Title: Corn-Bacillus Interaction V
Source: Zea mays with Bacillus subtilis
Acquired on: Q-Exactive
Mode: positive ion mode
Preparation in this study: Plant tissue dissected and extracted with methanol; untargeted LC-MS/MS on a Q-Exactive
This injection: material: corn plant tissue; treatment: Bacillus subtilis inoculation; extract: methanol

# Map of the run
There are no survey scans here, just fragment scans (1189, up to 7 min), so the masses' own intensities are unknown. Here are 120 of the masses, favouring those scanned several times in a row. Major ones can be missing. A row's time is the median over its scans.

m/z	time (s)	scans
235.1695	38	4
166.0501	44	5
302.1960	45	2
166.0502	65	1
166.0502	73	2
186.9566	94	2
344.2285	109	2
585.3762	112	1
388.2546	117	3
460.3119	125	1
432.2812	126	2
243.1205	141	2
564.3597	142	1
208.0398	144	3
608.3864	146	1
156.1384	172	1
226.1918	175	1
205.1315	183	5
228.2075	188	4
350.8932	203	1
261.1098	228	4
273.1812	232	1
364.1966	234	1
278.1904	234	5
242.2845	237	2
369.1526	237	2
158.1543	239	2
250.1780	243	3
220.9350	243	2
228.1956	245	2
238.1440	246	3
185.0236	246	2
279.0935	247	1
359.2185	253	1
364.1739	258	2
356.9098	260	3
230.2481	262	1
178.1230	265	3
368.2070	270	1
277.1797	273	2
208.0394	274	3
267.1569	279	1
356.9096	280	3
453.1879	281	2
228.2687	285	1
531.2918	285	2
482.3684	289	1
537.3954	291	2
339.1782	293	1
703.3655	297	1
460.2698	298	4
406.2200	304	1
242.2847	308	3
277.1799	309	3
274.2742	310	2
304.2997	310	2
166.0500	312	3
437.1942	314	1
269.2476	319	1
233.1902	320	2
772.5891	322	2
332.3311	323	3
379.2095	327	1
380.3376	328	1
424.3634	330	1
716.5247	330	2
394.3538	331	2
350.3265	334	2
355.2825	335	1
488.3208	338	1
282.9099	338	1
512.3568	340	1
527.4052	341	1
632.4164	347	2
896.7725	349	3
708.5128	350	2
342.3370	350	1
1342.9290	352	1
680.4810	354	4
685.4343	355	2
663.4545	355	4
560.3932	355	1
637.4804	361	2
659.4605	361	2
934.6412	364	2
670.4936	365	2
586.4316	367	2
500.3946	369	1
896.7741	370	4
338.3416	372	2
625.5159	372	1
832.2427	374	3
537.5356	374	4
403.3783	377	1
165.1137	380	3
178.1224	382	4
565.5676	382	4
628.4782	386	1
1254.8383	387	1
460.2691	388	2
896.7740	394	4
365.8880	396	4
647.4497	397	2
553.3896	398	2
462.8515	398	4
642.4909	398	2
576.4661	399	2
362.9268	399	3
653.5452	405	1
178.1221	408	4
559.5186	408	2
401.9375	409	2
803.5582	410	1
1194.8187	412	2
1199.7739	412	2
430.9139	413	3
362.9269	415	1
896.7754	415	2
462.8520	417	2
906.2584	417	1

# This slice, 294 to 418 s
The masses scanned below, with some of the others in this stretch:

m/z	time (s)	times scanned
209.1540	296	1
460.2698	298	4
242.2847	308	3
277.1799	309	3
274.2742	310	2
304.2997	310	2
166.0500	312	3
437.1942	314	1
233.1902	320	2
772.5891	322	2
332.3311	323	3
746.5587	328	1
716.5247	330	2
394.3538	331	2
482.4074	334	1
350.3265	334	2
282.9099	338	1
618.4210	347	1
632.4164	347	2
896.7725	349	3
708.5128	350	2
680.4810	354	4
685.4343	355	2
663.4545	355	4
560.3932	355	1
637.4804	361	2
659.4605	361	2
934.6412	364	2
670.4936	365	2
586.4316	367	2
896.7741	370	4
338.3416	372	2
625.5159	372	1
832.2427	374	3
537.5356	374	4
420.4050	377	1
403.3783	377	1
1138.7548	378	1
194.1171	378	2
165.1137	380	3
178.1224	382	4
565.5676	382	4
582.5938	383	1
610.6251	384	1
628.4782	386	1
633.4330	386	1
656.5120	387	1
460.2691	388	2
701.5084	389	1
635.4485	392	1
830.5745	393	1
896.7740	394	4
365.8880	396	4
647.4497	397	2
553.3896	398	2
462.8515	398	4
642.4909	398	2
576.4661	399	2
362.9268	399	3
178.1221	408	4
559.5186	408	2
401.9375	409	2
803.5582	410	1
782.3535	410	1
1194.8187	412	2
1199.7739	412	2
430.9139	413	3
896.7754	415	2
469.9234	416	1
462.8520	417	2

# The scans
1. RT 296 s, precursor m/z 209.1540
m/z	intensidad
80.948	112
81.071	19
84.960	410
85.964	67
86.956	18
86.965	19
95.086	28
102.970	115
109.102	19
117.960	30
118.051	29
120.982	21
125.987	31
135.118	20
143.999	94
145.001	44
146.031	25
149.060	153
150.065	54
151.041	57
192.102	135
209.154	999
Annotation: Ion formula probably C13H21O2+. The call may need more than this one scan.

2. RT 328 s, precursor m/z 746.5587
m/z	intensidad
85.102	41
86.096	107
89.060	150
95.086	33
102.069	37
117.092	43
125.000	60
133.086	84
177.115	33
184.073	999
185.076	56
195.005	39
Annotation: No confident match or formula.

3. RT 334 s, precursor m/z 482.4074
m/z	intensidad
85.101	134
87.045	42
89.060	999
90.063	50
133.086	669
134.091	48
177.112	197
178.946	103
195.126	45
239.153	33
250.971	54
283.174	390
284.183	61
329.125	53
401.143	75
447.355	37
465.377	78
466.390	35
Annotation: Likely formula C25H52O7 ([M+NH4]+, ion C25H56NO7+). Class: Organooxygen compounds.
Ranked candidates for C25H52O7 [M+NH4]+: CCCCCCCCCCCCCOCCOCCOCCOCCOCCOCCO: 27% | CCCCCCCCCCCC(C)OCCOCCOCCOCCOCCOCCO (in silico): 8% | something else: 65%
Assigned peaks: 85.101: C6H13+ | 87.045: C4H7O2+ | 283.174: C12H27O7+ | 465.377: C25H53O7+ (loss of NH3)

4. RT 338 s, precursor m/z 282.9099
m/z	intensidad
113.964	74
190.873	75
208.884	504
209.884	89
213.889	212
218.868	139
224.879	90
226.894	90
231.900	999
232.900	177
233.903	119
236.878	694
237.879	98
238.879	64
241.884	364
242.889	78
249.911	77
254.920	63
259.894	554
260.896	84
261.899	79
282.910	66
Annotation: Reads as inorganic or metal-containing ion.

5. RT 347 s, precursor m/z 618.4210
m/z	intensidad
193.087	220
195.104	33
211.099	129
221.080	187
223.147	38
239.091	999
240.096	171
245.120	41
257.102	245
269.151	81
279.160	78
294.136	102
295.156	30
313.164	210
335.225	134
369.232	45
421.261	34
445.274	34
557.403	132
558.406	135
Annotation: Likely formula C32H56O10 ([M+NH4]+, ion C32H60NO10+). A better scan would help confirm this.
Assigned peaks: 193.087: C11H13O3+ | 211.099: C14H13NO+• | 221.080: C12H13O4+ | 239.091: C12H15O5+ | 257.102: C12H17O6+ | 279.160: C16H23O4+ | 313.164: C16H25O6+ | 335.225: C23H29NO+• | 557.403: C31H57O8+ (loss of CH3NO2)

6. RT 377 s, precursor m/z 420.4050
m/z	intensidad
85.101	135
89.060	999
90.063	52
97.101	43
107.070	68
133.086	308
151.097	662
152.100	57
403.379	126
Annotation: [M+NH4]+ of C24H50O4; a weak lead is 2-[2-(2-octadecoxyethoxy)ethoxy]ethanol, CCCCCCCCCCCCCCCCCCOCCOCCOCCO or something close to it.
Assigned peaks: 85.101: C6H13+ | 97.101: C7H13+ | 107.070: C4H11O3+ | 151.097: C6H15O4+ | 403.379: C24H51O4+ (loss of NH3)

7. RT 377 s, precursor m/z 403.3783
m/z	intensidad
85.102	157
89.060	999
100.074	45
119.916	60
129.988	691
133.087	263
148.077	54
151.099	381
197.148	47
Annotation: Elutes with scan 6, and the two masses fit one molecule, C24H50O4, as [M+NH4]+ there and [M+H]+ here. That would make the ion C24H51O4+.

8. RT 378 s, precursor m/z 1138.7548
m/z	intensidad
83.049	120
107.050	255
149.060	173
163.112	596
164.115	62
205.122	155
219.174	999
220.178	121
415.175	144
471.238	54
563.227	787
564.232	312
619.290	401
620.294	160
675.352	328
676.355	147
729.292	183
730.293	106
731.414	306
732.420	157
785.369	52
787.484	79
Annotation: Ion formula probably C69H104NO12+.
Ranked candidates for C69H100O12 [M+NH4]+: CC(C)(C)c1cc(CCC(=O)OC(OC(=O)CCc2cc(C(C)(C)C)c(O)c(C(C)(C)C)c2)(OC(=O)CCc2cc(C(C)(C)C)c(O)c(C(C)(C)C)c2)OC(=O)CCc2cc(C(C)(C)C)c(O)c(C(C)(C)C)c2)cc(C(C)(C)C)c1O: 11% | CC(C)(C)c1cc(CCC(=O)OCC(COC(=O)CCc2cc(C(C)(C)C)c(O)c(C(C)(C)C)c2)(COC(=O)CCc2cc(C(C)(C)C)c(O)c(C(C)(C)C)c2)COC(=O)CCc2cc(C(C)(C)C)c(O)c(C(C)(C)C)c2)ccc1O: 9% | something else: 80%
Assigned peaks: 83.049: C5H7O+ | 149.060: C9H9O2+ | 163.112: C11H15O+ | 205.122: C13H17O2+ | 219.174: C15H23O+ | 415.175: C23H27O7+ | 471.238: C27H35O7+ | 675.352: C40H51O9+ | 729.292: C41H45O12+ | 731.414: C44H59O9+ | 732.420: C44H60O9+•

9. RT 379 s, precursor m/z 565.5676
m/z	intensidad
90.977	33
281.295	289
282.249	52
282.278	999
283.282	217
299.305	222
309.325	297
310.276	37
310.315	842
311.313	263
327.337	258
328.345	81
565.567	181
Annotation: [M+H]+ of C36H72N2O2; probably N-[2-(hexadecanoylamino)ethyl]octadecanamide, CCCCCCCCCCCCCCCCCC(=O)NCCNC(=O)CCCCCCCCCCCCCCC or a near isomer. Class: Fatty Acyls.
Assigned peaks: 281.295: C18H37N2+ | 282.278: C18H36NO+ | 299.305: C18H39N2O+ | 309.325: C20H41N2+ | 327.337: C20H43N2O+ | 565.567: C36H73N2O2+ precursor

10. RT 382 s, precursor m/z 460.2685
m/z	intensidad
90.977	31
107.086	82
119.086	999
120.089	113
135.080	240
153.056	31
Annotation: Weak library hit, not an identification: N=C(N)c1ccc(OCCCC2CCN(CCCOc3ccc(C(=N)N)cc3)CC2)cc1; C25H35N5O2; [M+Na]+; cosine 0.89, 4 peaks.

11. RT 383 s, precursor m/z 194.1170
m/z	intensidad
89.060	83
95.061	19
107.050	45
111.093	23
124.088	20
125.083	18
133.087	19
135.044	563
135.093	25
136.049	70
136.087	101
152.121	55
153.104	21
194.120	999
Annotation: Candidate ion formulas, none certain: C11H16NO2+, score 0.21. Neutral losses: C3H9N to 135.044.

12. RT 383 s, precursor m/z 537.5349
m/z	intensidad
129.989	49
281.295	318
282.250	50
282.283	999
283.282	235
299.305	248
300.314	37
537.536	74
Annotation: Ion formula probably C34H69N2O2+. The call may need more than this one scan. Much of the strong signal is not assigned to this ion.

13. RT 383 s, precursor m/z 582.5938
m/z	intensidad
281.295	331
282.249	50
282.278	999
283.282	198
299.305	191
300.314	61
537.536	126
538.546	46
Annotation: Comes out with scan 9, and the two masses fit one molecule, C36H72N2O2, as [M+H]+ there and [M+NH4]+ here. [M+NH4]+ of C36H72N2O2; probably N-[2-(hexadecanoylamino)ethyl]octadecanamide, CCCCCCCCCCCCCCCCCC(=O)NCCNC(=O)CCCCCCCCCCCCCCC or a near isomer.
Assigned peaks: 281.295: C18H37N2+ | 282.278: C18H36NO+ | 299.305: C18H39N2O+ | 537.536: C34H69N2O2+ (loss of C2H7N)

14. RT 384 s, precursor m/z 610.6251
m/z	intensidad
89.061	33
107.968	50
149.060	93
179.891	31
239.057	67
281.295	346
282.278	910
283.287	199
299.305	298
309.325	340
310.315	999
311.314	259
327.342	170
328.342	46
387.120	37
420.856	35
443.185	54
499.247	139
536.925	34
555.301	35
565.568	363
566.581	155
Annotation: Ion formula probably C38H80N3O2+. This ion alone may not settle the call.
Assigned peaks: 281.295: C18H37N2+ | 282.278: C18H36NO+ | 299.305: C18H39N2O+ | 309.325: C20H41N2+ | 565.568: C36H73N2O2+ (loss of C2H7N)

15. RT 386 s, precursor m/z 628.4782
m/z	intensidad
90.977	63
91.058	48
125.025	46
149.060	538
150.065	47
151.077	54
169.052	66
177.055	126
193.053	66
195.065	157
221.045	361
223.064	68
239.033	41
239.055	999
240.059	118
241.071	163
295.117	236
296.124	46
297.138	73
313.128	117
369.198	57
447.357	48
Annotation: Ion formula probably C35H66NO8+.
Assigned peaks: 149.060: C9H9O2+ | 177.055: C10H9O3+ | 195.065: C10H11O4+ | 221.045: C11H9O5+ | 239.055: C11H11O6+ | 241.071: C11H13O6+ | 295.117: C15H19O6+ | 313.128: C15H21O7+

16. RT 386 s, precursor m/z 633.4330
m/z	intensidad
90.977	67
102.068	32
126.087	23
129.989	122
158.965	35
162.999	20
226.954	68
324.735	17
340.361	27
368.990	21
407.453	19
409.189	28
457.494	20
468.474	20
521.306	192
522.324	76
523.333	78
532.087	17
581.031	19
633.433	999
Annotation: Ion formula probably C35H62NaO8+. A better scan would help confirm this.

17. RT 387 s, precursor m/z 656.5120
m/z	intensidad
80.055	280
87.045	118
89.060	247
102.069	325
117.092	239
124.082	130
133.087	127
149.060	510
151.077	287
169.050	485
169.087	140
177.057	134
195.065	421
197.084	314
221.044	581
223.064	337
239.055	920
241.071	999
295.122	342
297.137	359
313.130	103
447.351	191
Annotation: Ion formula probably C37H70NO8+. A better scan would help confirm this.
Assigned peaks: 87.045: C4H7O2+ | 149.060: C9H9O2+ | 169.050: C8H9O4+ | 177.057: C13H7N+• | 195.065: C10H11O4+ | 197.084: C13H11NO+• | 221.044: C11H9O5+ | 239.055: C11H11O6+ | 241.071: C11H13O6+

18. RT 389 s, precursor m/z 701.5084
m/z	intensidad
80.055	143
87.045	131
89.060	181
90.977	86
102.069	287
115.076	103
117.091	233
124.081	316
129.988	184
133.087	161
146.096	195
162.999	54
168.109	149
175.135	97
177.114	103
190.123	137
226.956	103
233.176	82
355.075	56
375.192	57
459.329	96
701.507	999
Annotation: Not annotated.

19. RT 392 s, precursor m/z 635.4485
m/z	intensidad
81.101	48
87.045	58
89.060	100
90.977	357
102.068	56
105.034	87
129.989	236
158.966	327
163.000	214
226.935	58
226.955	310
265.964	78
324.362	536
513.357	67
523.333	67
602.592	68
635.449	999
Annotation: Ion formula probably C35H64NaO8+. A better scan would help confirm this.

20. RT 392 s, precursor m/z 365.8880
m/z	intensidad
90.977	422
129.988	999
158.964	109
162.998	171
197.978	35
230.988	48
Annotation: Reads as inorganic or metal-containing ion.

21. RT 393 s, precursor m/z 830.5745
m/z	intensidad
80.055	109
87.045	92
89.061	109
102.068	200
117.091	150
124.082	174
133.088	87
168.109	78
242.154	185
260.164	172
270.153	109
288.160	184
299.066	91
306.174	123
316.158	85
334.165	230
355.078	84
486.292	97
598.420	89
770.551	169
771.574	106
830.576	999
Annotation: Neutral losses: C2H4O2 to 770.551.

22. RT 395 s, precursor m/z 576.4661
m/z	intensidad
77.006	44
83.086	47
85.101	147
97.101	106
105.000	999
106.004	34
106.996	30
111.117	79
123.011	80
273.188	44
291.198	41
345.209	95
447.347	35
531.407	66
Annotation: Likely formula C32H62O5S ([M+NH4]+, ion C32H66NO5S+). Class: Carboxylic acids and derivatives.
Ranked candidates for C32H62O5S [M+NH4]+: CCCCCCCCCCCCCCOC(=O)CCS(=O)CCC(=O)OCCCCCCCCCCCC (in silico): 19% | something else: 81%
Assigned peaks: 77.006: C2H5OS+ | 83.086: C6H11+ | 85.101: C6H13+ | 97.101: C7H13+ | 105.000: C3H5O2S+ | 111.117: C8H15+ | 123.011: C3H7O3S+ | 273.188: C15H29O2S+ | 291.198: C15H31O3S+ | 531.407: C30H59O5S+ (loss of C2H7N)

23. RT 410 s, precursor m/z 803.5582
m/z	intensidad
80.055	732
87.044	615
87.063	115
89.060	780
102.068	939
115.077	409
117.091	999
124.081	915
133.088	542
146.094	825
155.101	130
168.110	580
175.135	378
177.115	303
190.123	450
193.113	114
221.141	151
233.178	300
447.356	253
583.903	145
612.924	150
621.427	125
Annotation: Unassigned.

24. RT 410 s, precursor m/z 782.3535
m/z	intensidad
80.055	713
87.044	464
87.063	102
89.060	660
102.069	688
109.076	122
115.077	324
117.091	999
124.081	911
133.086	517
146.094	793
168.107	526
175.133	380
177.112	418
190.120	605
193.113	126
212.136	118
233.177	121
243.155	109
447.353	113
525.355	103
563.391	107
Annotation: Unassigned.

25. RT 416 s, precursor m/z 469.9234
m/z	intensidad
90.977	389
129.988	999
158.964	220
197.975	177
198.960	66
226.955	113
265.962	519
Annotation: Reads as inorganic or metal-containing ion.

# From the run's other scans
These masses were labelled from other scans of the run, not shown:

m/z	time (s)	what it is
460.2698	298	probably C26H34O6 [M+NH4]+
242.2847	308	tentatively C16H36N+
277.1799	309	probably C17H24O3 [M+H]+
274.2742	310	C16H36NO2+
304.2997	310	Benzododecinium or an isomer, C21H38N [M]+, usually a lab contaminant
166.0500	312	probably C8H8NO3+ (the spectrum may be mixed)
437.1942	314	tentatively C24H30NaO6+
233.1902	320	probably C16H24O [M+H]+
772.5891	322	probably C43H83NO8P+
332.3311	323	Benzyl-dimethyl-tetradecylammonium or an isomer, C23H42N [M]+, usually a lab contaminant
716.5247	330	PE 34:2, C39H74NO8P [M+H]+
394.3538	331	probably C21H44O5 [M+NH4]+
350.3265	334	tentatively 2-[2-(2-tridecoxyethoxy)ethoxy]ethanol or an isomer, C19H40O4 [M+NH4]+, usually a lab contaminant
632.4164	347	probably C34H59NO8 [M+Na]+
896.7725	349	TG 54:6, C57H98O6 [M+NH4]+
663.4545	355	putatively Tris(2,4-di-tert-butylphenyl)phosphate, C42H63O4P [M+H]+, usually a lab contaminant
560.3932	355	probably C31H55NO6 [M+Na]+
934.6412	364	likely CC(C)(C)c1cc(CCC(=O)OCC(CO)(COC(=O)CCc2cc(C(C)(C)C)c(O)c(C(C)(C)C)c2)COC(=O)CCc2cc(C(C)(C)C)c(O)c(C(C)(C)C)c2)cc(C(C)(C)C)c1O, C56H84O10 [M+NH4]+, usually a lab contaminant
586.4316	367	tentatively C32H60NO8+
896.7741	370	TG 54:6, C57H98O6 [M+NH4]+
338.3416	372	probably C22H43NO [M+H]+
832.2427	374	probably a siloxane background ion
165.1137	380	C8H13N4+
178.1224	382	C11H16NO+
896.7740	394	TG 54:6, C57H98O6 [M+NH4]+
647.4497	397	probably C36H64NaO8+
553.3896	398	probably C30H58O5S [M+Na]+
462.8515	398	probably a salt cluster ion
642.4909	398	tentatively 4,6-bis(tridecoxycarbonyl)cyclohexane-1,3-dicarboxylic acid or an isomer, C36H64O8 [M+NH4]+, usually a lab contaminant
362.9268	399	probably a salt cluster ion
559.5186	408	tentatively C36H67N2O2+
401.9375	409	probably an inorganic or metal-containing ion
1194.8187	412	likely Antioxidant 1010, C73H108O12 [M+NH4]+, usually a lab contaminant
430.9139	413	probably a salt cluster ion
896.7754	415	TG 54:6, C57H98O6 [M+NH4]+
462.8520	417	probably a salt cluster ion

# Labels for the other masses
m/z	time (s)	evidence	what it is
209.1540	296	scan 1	tentatively C13H21O2+
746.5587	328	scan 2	unknown
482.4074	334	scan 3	probably C25H52O7 [M+NH4]+
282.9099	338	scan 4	probably an inorganic or metal-containing ion
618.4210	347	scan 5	probably C32H56O10 [M+NH4]+
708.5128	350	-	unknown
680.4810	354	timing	probably [M+NH4]+ of the molecule that gives 663.4545 (putatively Tris(2,4-di-tert-butylphenyl)phosphate), usually a lab contaminant
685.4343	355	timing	probably [M+Na]+ of the molecule that gives 663.4545 (putatively Tris(2,4-di-tert-butylphenyl)phosphate), usually a lab contaminant
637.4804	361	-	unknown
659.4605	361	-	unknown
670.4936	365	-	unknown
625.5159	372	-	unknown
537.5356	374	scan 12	tentatively C34H69N2O2+ (the spectrum may be mixed)
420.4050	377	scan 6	tentatively 2-[2-(2-octadecoxyethoxy)ethoxy]ethanol or an isomer, C24H50O4 [M+NH4]+, usually a lab contaminant
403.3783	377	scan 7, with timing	probably [M+H]+ of the molecule that gives 420.4050 (tentatively 2-[2-(2-octadecoxyethoxy)ethoxy]ethanol or an isomer), usually a lab contaminant
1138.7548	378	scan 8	tentatively C69H104NO12+
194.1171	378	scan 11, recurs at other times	unknown (perhaps background, or a peak's tail)
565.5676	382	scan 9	likely N-[2-(hexadecanoylamino)ethyl]octadecanamide or an isomer, C36H72N2O2 [M+H]+, usually a lab contaminant
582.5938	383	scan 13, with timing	probably [M+NH4]+ of the molecule that gives 565.5676 (likely N-[2-(hexadecanoylamino)ethyl]octadecanamide or an isomer), usually a lab contaminant
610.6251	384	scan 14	tentatively C38H80N3O2+
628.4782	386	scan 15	tentatively C35H66NO8+
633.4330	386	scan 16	tentatively C35H62NaO8+
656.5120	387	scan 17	tentatively C37H70NO8+
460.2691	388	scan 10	unknown
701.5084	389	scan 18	unknown
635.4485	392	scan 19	tentatively C35H64NaO8+
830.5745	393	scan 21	unknown
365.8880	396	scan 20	probably an inorganic or metal-containing ion
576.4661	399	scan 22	probably C32H62O5S [M+NH4]+
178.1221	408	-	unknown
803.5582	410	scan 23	unknown
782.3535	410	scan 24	unknown
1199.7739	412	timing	probably [M+Na]+ of the molecule that gives 1194.8187 (likely Antioxidant 1010), usually a lab contaminant
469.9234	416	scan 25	probably an inorganic or metal-containing ion

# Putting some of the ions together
- At 355 s, 3 masses probably come from one molecule, putatively Tris(2,4-di-tert-butylphenyl)phosphate (C42H63O4P), usually a lab contaminant: 663.4545 [M+H]+, 685.4343 [M+Na]+ and 680.4810 [M+NH4]+.
- At 377 s, 2 masses probably come from one molecule, tentatively 2-[2-(2-octadecoxyethoxy)ethoxy]ethanol or an isomer (C24H50O4), usually a lab contaminant: 420.4050 [M+NH4]+ and 403.3783 [M+H]+.
- At 382 s, 2 masses probably come from one molecule, likely N-[2-(hexadecanoylamino)ethyl]octadecanamide or an isomer (C36H72N2O2), usually a lab contaminant: 565.5676 [M+H]+ and 582.5938 [M+NH4]+.
- At 412 s, 2 masses probably come from one molecule, likely Antioxidant 1010 (C73H108O12), usually a lab contaminant: 1194.8187 [M+NH4]+ and 1199.7739 [M+Na]+.